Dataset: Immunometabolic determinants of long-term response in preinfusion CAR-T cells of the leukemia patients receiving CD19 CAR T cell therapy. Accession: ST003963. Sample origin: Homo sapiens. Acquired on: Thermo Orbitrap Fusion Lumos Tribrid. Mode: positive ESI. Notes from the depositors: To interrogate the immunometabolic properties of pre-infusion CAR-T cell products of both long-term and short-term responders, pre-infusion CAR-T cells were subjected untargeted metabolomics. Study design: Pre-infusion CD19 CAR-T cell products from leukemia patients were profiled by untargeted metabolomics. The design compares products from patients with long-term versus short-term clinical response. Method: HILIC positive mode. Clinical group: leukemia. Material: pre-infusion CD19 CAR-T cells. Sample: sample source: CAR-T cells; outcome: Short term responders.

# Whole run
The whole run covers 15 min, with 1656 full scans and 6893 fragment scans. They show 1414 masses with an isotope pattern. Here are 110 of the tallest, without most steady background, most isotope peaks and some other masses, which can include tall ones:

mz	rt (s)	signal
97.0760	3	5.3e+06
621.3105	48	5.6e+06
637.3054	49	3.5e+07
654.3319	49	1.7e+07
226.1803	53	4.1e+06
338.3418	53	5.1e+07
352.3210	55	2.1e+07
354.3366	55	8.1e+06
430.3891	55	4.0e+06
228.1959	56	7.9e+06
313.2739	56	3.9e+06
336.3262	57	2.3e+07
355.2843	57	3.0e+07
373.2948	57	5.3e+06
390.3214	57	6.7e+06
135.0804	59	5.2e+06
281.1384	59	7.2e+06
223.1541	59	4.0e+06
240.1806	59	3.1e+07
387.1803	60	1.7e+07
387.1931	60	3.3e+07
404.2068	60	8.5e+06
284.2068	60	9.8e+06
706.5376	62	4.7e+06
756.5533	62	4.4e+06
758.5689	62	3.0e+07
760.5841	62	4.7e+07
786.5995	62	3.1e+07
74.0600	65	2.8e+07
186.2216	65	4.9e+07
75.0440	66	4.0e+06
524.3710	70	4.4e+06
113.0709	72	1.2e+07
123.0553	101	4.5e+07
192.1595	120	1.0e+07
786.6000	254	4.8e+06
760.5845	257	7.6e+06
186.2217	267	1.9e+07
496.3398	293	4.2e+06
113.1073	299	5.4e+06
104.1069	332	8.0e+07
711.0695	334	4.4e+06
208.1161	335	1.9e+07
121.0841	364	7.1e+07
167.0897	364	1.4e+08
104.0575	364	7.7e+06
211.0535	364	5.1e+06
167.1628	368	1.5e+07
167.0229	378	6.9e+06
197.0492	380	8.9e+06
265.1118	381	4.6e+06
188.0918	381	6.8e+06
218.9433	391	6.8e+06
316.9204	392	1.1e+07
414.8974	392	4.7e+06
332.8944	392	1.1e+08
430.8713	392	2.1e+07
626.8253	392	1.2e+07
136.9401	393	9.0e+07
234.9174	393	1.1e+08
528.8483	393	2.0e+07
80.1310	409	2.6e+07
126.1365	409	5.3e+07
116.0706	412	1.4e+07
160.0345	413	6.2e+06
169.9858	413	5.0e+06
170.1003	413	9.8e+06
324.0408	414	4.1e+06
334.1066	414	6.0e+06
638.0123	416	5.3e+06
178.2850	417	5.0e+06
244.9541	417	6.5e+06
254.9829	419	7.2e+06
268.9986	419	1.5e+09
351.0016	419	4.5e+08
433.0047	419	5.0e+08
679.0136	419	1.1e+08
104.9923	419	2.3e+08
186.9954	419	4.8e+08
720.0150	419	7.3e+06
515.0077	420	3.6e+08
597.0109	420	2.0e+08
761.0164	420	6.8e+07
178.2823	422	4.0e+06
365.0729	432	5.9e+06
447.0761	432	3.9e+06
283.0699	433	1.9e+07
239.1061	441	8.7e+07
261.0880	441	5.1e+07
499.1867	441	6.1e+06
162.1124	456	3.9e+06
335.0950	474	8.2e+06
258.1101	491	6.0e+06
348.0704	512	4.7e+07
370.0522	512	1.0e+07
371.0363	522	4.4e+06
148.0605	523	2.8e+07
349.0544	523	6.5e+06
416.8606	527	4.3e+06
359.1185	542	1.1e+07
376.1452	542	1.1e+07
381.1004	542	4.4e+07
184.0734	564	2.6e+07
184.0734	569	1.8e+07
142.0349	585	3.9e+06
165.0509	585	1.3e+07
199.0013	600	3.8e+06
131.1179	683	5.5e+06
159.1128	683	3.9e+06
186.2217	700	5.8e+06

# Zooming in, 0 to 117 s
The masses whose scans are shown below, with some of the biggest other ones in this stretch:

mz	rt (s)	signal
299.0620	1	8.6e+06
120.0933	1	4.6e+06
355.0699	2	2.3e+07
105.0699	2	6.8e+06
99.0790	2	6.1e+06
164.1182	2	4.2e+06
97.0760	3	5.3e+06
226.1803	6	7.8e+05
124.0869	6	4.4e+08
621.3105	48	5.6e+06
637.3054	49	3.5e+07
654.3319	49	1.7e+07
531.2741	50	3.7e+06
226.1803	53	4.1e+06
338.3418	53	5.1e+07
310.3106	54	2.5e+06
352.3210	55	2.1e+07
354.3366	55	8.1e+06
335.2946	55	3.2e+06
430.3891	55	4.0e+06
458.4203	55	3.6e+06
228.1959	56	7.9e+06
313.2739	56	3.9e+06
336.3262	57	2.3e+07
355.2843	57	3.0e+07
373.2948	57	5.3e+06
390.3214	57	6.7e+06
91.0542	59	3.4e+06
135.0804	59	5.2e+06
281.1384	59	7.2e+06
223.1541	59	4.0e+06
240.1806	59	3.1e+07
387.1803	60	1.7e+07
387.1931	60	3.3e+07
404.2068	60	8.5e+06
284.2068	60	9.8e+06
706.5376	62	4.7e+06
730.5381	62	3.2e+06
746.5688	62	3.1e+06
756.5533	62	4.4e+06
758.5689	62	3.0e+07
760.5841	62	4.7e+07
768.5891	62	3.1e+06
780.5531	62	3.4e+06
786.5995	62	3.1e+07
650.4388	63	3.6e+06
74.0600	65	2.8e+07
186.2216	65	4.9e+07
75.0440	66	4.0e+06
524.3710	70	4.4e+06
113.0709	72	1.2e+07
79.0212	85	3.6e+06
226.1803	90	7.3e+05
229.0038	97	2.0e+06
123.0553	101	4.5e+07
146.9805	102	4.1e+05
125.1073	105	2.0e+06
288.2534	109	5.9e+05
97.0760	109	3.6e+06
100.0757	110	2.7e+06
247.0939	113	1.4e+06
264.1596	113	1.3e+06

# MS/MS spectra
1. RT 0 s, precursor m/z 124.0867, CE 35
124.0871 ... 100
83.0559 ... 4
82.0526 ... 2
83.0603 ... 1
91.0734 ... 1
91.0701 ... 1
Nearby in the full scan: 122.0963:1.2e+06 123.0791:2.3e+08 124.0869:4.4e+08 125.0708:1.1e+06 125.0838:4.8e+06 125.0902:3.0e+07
Tentative composition C6H10N3+.

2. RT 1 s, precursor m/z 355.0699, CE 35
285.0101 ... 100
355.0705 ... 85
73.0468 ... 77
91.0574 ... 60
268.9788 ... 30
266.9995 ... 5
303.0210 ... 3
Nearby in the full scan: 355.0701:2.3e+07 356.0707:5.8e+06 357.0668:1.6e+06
Likely siloxane background ion. Estimated probability 0.95.

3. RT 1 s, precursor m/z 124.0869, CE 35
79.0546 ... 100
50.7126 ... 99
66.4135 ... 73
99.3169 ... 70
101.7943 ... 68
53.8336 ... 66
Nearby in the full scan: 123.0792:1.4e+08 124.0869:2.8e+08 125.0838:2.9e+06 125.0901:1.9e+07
Composition C6H10N3+; not identified further. A better scan would help confirm this. Some main peaks are unassigned, so the spectrum may be mixed.

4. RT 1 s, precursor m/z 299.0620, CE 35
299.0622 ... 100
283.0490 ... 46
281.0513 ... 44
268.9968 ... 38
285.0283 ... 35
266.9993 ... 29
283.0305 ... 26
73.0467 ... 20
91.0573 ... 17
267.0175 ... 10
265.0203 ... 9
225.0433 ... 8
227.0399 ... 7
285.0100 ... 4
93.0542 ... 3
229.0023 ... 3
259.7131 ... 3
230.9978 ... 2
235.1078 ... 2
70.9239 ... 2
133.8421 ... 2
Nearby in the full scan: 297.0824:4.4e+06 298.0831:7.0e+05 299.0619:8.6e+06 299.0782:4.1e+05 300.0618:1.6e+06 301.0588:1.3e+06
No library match. Formula: undetermined. Mass differences fit H2O to 281.0513. Fragments with one fitting formula: 93.0542 C3H9O3+.

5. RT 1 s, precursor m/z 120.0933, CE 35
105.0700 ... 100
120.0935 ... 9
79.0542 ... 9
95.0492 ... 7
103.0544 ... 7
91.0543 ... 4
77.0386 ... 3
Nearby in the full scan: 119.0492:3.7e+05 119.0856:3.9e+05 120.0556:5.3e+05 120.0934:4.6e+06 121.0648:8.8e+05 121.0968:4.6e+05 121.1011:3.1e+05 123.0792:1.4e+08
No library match. Formula: undetermined. Fragments with one fitting formula: 105.0700 C8H9+, 79.0542 C6H7+.

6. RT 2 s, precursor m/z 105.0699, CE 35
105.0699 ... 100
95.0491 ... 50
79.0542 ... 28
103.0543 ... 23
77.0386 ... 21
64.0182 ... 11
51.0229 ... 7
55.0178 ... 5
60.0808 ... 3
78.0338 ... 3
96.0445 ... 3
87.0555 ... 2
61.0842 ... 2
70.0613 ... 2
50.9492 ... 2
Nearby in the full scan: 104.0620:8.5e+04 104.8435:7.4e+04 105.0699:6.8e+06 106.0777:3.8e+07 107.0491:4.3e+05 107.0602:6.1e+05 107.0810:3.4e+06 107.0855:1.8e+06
Composition C8H9+; not identified further. A better scan would help confirm this.

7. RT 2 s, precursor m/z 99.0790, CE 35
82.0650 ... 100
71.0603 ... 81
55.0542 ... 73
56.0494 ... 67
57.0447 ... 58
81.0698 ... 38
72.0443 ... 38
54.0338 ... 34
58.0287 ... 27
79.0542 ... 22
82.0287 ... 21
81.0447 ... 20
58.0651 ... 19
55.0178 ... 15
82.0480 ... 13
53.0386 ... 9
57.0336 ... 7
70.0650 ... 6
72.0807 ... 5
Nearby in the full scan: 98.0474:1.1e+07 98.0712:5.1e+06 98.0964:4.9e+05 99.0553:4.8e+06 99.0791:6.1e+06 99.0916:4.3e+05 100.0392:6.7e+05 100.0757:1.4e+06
Tentative composition C6H11O+. The spectrum may be mixed.

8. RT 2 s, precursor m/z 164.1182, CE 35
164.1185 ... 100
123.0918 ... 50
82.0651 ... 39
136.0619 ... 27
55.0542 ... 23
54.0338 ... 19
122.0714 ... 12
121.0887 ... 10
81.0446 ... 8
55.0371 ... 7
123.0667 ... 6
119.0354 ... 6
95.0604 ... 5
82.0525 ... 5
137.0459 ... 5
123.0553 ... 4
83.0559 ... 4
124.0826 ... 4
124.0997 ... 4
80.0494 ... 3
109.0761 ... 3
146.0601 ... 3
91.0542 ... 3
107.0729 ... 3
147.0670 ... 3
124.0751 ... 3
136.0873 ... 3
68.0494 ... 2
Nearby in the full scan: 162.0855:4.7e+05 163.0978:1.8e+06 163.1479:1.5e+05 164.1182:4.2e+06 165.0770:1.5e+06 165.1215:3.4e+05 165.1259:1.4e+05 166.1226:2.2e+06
Tentative composition C9H14N3+. The call may need more than this one scan. Estimated probability 0.84.
Fragment ions:
- 164.1185: C9H14N3+ precursor
- 136.0873: C7H10N3+ (C2H4 lost)
- 123.0918: C7H11N2+ (C2H3N lost)
- 122.0714: C6H8N3+ (C3H6 lost)
- 121.0887: C8H11N+•
- 109.0761: C6H9N2+ (C3H5N lost)
- 95.0604: C5H7N2+ (C4H7N lost)
- 91.0542: C7H7+ (C2H7N3 lost)
- 82.0651: C5H8N+ (C4H6N2 lost)
- 81.0446: C4H5N2+ (C5H9N lost)
- 80.0494: C5H6N+ (C4H8N2 lost)
- 68.0494: C4H6N+ (C5H8N2 lost)
- 55.0542: C4H7+
- 54.0338: C3H4N+

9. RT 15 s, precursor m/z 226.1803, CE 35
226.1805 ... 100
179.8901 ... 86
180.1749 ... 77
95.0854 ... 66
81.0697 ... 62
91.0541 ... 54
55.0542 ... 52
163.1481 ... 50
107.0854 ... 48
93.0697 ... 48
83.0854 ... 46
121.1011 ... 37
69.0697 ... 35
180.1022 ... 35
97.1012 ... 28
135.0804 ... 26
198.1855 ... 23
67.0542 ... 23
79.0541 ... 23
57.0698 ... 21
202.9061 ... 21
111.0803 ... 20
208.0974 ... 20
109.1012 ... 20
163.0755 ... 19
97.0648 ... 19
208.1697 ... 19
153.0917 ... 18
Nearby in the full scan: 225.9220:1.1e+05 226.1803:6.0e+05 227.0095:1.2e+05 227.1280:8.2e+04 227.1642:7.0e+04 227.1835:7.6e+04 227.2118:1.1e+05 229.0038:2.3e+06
Composition C13H24NO2+; not identified further. Estimated probability 1.00.
Fragment ions:
- 226.1805: C13H24NO2+ precursor
- 208.1697: C13H22NO+ (H2O lost)
- 198.1855: C12H24NO+ (CO lost)
- 180.1749: C12H22N+ (CH2O2 lost)
- 163.1481: C12H19+ (CH5NO2 lost)
- 153.0917: C9H13O2+ (C4H11N lost)
- 121.1011: C9H13+
- 111.0803: C7H11O+
- 109.1012: C8H13+
- 107.0854: C8H11+
- 97.1012: C7H13+
- 97.0648: C6H9O+
- 95.0854: C7H11+
- 93.0697: C7H9+
- 91.0541: C7H7+
- 83.0854: C6H11+
- 81.0697: C6H9+
- 79.0541: C6H7+
- 69.0697: C5H9+
- 67.0542: C5H7+
- 57.0698: C4H9+
- 55.0542: C4H7+

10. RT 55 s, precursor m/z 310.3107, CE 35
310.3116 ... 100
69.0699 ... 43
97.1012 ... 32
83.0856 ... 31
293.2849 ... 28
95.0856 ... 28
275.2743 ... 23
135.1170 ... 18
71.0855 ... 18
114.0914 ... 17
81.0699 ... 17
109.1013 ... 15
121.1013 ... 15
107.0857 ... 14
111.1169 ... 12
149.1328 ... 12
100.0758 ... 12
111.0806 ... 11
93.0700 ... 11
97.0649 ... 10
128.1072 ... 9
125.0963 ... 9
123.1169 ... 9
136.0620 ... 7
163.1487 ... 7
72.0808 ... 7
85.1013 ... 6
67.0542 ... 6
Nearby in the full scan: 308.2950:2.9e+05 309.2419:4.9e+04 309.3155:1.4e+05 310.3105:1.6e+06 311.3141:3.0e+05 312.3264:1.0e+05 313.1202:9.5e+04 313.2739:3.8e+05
Probably FA 20:1 amide, C20H39NO, as [M+H]+. Estimated probability 0.86.
Fragment ions:
- 310.3116: C20H40NO+ precursor
- 293.2849: C20H37O+ (NH3 lost)
- 275.2743: C20H35+ (H2O + NH3 lost)
- 163.1487: C12H19+
- 149.1328: C11H17+
- 135.1170: C10H15+
- 128.1072: C7H14NO+
- 125.0963: C8H13O+
- 123.1169: C9H15+
- 121.1013: C9H13+
- 114.0914: C6H12NO+
- 111.1169: C8H15+
- 111.0806: C7H11O+
- 109.1013: C8H13+
- 107.0857: C8H11+
- 100.0758: C5H10NO+
- 97.1012: C7H13+
- 97.0649: C6H9O+
- 95.0856: C7H11+
- 93.0700: C7H9+
- 85.1013: C6H13+
- 83.0856: C6H11+
- 81.0699: C6H9+
- 72.0808: C4H10N+
- 71.0855: C5H11+
- 69.0699: C5H9+
- 67.0542: C5H7+

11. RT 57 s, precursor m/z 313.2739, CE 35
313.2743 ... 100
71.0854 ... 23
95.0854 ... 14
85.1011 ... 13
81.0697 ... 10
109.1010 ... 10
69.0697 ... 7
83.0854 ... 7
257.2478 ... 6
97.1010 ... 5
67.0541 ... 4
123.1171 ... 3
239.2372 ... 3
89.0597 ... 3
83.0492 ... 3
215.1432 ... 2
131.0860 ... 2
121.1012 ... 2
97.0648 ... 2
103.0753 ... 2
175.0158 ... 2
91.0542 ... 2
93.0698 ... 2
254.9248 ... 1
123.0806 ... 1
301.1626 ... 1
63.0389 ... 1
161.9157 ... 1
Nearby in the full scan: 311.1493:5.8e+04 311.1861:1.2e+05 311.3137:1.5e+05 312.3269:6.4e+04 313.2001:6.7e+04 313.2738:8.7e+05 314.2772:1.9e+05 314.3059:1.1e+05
Probably MG 16:0, C19H38O4, as [M+H-H2O]+. Estimated probability 0.86.
Fragment ions:
- 313.2743: C19H37O3+ precursor
- 257.2478: C16H33O2+ (C3H4O lost)
- 239.2372: C16H31O+ (C3H6O2 lost)
- 131.0860: C10H11+
- 123.1171: C9H15+
- 123.0806: C8H11O+
- 121.1012: C9H13+
- 109.1010: C8H13+
- 103.0753: C5H11O2+
- 97.1010: C7H13+
- 97.0648: C6H9O+
- 95.0854: C7H11+
- 93.0698: C7H9+
- 91.0542: C7H7+
- 85.1011: C6H13+
- 83.0854: C6H11+
- 83.0492: C5H7O+
- 81.0697: C6H9+
- 71.0854: C5H11+
- 69.0697: C5H9+
- 67.0541: C5H7+

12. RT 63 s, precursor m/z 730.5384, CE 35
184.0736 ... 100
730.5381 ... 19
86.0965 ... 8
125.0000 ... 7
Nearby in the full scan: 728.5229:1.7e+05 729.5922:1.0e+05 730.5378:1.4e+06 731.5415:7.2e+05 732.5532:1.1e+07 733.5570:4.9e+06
C40H77NO8P+; most likely C40H76NO8P as [M+H]+. No structure assigned. Estimated probability 0.81. Class: Glycerophospholipids.
Fragment ions:
- 730.5381: C40H77NO8P+ precursor
- 184.0736: C5H15NO4P+
- 125.0000: C2H6O4P+
- 86.0965: C5H12N+

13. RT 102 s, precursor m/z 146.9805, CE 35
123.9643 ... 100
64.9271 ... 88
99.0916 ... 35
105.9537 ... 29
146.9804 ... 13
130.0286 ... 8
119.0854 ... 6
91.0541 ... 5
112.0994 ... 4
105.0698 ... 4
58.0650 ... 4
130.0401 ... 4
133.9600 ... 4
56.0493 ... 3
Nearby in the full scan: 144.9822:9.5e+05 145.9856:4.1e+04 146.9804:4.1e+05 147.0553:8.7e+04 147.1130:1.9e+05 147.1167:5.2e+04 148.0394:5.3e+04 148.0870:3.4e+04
Likely inorganic or metal-containing ion. Estimated probability 0.80.

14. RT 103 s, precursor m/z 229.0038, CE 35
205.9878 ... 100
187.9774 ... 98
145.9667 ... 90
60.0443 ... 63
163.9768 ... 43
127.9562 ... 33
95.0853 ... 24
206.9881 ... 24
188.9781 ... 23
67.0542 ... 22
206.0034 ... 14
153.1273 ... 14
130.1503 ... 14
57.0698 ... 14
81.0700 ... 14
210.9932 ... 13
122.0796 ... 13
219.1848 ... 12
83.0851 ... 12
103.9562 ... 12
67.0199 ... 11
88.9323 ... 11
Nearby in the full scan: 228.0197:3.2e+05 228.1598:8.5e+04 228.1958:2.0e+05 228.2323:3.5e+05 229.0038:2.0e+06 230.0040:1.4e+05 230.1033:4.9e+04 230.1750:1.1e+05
Likely inorganic or metal-containing ion. A better scan would help confirm this. Estimated probability 0.78.

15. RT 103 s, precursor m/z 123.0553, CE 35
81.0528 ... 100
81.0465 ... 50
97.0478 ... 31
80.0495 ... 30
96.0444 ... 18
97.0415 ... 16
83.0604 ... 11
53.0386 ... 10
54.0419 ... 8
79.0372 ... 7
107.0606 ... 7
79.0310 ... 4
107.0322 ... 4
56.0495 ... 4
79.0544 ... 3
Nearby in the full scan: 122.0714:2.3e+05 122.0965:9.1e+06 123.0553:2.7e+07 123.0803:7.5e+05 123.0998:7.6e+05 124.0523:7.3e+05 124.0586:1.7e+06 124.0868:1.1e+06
Tentative composition C6H7N2O+. Some main peaks are unassigned, so the spectrum may be mixed.

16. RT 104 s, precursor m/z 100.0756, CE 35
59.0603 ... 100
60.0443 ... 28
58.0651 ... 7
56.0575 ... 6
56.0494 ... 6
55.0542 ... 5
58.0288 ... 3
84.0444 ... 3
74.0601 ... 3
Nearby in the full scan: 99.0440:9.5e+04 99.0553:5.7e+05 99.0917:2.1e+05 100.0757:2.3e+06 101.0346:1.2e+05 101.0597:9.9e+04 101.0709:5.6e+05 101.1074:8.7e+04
Composition C5H10NO+; not identified further. Some main peaks are unassigned, so the spectrum may be mixed.

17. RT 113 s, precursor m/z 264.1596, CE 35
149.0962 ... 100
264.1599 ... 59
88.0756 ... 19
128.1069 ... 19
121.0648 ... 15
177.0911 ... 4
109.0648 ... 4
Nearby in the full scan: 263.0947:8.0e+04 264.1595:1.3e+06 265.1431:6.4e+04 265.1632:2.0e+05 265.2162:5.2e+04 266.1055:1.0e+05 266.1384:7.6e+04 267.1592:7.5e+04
Composition C15H22NO3+; not identified further. Estimated probability 1.00. Class: Organooxygen compounds.
Fragment ions:
- 264.1599: C15H22NO3+ precursor
- 177.0911: C11H13O2+ (C4H9NO lost)
- 149.0962: C10H13O+
- 128.1069: C7H14NO+
- 121.0648: C8H9O+
- 109.0648: C7H9O+
- 88.0756: C4H10NO+

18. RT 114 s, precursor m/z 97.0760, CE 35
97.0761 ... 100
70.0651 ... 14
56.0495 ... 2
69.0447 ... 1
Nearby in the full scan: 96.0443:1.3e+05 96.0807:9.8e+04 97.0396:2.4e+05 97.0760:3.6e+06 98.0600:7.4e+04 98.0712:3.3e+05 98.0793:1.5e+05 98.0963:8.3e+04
Composition C5H9N2+; not identified further. Estimated probability 1.00.
Fragment ions:
- 97.0761: C5H9N2+ precursor
- 70.0651: C4H8N+ (HCN lost)
- 69.0447: C3H5N2+ (C2H4 lost)
- 56.0495: C3H6N+ (C2H3N lost)
Ranked candidates for C5H8N2 [M+H]+:
- 5-ethyl-1H-imidazole, CCc1cnc[nH]1 (7%)
- 4,5-dimethyl-1H-imidazole, Cc1nc[nH]c1C (4%)
- not listed (89%)

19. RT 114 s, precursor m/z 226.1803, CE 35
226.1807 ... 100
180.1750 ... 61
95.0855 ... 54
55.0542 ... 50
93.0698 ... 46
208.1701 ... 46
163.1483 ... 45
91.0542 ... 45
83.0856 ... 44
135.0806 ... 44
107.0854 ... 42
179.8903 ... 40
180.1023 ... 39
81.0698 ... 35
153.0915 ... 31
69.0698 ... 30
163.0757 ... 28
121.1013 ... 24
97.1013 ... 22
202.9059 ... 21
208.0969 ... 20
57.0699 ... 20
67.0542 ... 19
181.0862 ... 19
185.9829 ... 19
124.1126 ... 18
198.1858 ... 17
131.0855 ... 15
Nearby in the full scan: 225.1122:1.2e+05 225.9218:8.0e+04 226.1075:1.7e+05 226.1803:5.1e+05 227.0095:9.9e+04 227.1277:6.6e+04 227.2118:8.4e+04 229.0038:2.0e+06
Composition C13H24NO2+; not identified further. Estimated probability 1.00.
Fragment ions:
- 226.1807: C13H24NO2+ precursor
- 208.1701: C13H22NO+ (H2O lost)
- 198.1858: C12H24NO+ (CO lost)
- 180.1750: C12H22N+ (CH2O2 lost)
- 163.1483: C12H19+ (CH5NO2 lost)
- 153.0915: C9H13O2+ (C4H11N lost)
- 131.0855: C10H11+
- 124.1126: C8H14N+
- 121.1013: C9H13+
- 107.0854: C8H11+
- 97.1013: C7H13+
- 95.0855: C7H11+
- 93.0698: C7H9+
- 91.0542: C7H7+
- 83.0856: C6H11+
- 81.0698: C6H9+
- 69.0698: C5H9+
- 67.0542: C5H7+
- 57.0699: C4H9+
- 55.0542: C4H7+

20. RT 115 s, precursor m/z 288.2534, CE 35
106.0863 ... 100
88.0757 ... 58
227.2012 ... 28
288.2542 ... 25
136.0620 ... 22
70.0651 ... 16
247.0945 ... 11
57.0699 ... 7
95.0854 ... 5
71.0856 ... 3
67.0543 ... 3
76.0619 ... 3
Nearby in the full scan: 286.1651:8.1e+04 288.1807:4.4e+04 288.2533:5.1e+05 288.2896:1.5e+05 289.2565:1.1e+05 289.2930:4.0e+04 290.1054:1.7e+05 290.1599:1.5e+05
Lauryl diethanolamide, C16H33NO3, [M+H]+, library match (level 2). SMILES CCCCCCCCCCCC(=O)N(CCO)CCO Chain isomers are possible.
Fragment ions:
- 288.2542: C16H34NO3+ precursor
- 227.2012: C14H27O2+ (C2H7NO lost)
- 106.0863: C4H12NO2+
- 95.0854: C7H11+
- 88.0757: C4H10NO+
- 71.0856: C5H11+
- 70.0651: C4H8N+
- 67.0543: C5H7+
- 57.0699: C4H9+

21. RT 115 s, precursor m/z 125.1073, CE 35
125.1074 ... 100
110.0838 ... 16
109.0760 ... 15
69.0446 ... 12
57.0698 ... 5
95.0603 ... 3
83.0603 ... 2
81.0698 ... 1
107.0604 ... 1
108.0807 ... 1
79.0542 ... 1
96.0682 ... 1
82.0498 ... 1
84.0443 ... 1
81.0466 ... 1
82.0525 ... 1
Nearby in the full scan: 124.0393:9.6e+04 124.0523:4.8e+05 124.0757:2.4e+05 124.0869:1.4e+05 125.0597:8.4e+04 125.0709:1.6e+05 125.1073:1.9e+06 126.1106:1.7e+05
Composition C7H13N2+; not identified further. Estimated probability 1.00.
Fragment ions:
- 125.1074: C7H13N2+ precursor
- 109.0760: C6H9N2+ (CH4 lost)
- 108.0807: C7H10N+ (NH3 lost)
- 95.0603: C5H7N2+ (C2H6 lost)
- 83.0603: C4H7N2+ (C3H6 lost)
- 81.0698: C6H9+ (CH4N2 lost)
- 79.0542: C6H7+ (CH6N2 lost)
- 69.0446: C3H5N2+ (C4H8 lost)
- 57.0698: C4H9+ (C3H4N2 lost)

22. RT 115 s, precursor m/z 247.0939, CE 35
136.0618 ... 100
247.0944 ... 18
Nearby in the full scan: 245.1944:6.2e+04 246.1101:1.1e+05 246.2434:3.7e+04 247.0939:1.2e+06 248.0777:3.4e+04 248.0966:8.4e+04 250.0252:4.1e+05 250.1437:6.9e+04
C10H11N6O2+; most likely C10H10N6O2 as [M+H]+. No structure assigned. Estimated probability 0.97. Class: Imidazopyrimidines.
Fragment ions:
- 247.0944: C10H11N6O2+ precursor
- 136.0618: C5H6N5+
Ranked candidates for C10H10N6O2 [M+H]+:
- Nc1ncnc2c1ncn2C1CCC(=O)NC1=O (in silico) (8%)
- O=C1CCC(C(=O)Nc2ncnc3nc[nH]c23)N1 (in silico) (4%)
- not listed (88%)

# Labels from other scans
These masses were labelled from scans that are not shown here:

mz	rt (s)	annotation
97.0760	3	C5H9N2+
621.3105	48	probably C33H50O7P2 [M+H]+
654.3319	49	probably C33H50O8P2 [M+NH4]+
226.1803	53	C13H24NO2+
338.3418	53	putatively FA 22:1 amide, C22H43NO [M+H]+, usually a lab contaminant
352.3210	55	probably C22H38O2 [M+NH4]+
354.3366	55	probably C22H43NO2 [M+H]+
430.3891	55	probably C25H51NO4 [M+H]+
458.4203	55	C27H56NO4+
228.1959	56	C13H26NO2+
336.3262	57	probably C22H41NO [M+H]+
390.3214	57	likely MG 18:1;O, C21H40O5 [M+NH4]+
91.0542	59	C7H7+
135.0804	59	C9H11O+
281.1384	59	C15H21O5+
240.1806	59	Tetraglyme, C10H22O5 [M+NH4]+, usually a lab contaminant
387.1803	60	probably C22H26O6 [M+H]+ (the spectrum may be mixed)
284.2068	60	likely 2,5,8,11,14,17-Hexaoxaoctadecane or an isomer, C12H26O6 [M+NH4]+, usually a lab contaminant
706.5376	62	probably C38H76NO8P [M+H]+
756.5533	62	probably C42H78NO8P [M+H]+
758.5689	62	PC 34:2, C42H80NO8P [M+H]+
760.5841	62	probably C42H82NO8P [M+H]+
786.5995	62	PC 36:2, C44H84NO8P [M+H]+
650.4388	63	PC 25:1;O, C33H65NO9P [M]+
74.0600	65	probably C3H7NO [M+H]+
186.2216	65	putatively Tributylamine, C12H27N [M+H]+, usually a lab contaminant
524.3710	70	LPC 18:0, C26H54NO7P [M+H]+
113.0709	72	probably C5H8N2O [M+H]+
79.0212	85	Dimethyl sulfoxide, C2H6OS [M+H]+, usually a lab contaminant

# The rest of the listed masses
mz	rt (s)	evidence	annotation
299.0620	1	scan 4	unknown
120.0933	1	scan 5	unknown
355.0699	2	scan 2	probably a siloxane background ion
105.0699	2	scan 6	probably C8H9+
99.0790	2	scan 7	tentatively C6H11O+ (the spectrum may be mixed)
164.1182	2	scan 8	tentatively C9H14N3+
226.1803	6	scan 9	C13H24NO2+
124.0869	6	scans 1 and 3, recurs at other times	tentatively C6H10N3+ (perhaps background, or a peak's tail)
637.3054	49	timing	probably [M+H]+ of the molecule that gives 654.3319 (C33H50O8P2)
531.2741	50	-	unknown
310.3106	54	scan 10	likely FA 20:1 amide, C20H39NO [M+H]+, usually a lab contaminant
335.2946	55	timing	probably [M+H]+ of the molecule that gives 352.3210 (C22H38O2)
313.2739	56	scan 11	likely MG 16:0, C19H38O4 [M+H-H2O]+
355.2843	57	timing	probably [M+H-H2O]+ of the molecule that gives 390.3214 (likely MG 18:1;O)
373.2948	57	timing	probably [M+H]+ of the molecule that gives 390.3214 (likely MG 18:1;O)
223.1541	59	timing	probably [M+H]+ of the molecule that gives 240.1806 (Tetraglyme), usually a lab contaminant
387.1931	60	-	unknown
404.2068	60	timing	probably [M+NH4]+ of the molecule that gives 387.1803 (C22H26O6)
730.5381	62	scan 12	probably C40H76NO8P [M+H]+
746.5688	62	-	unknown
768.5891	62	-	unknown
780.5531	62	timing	probably [M+Na]+ of the molecule that gives 758.5689 (PC 34:2)
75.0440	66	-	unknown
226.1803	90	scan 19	C13H24NO2+
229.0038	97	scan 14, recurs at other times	probably an inorganic or metal-containing ion (perhaps background, or a peak's tail)
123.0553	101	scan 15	tentatively C6H7N2O+ (the spectrum may be mixed)
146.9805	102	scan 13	probably an inorganic or metal-containing ion
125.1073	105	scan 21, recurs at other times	C7H13N2+ (perhaps background, or a peak's tail)
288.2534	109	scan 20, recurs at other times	putatively Lauryl diethanolamide or an isomer, C16H33NO3 [M+H]+, usually a lab contaminant (perhaps background, or a peak's tail)
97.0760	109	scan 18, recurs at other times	C5H9N2+ (perhaps background, or a peak's tail)
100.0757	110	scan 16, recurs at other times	probably C5H10NO+ (the spectrum may be mixed) (perhaps background, or a peak's tail)
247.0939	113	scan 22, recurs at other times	probably C10H10N6O2 [M+H]+ (perhaps background, or a peak's tail)
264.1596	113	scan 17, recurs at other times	C15H22NO3+ (perhaps background, or a peak's tail)

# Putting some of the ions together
- At 49 s, 2 masses probably come from one molecule, C33H50O8P2: 654.3319 [M+NH4]+ and 637.3054 [M+H]+.
- At 55 s, 2 masses probably come from one molecule, C22H38O2: 352.3210 [M+NH4]+ and 335.2946 [M+H]+.
- At 57 s, 3 masses probably come from one molecule, likely MG 18:1;O (C21H40O5): 390.3214 [M+NH4]+, 373.2948 [M+H]+ and 355.2843 [M+H-H2O]+.
- At 59 s, 2 masses probably come from one molecule, Tetraglyme (C10H22O5), usually a lab contaminant: 240.1806 [M+NH4]+ and 223.1541 [M+H]+.
- At 60 s, 2 masses probably come from one molecule, C22H26O6: 387.1803 [M+H]+ and 404.2068 [M+NH4]+.
- At 62 s, 2 masses probably come from one molecule, PC 34:2 (C42H80NO8P): 758.5689 [M+H]+ and 780.5531 [M+Na]+.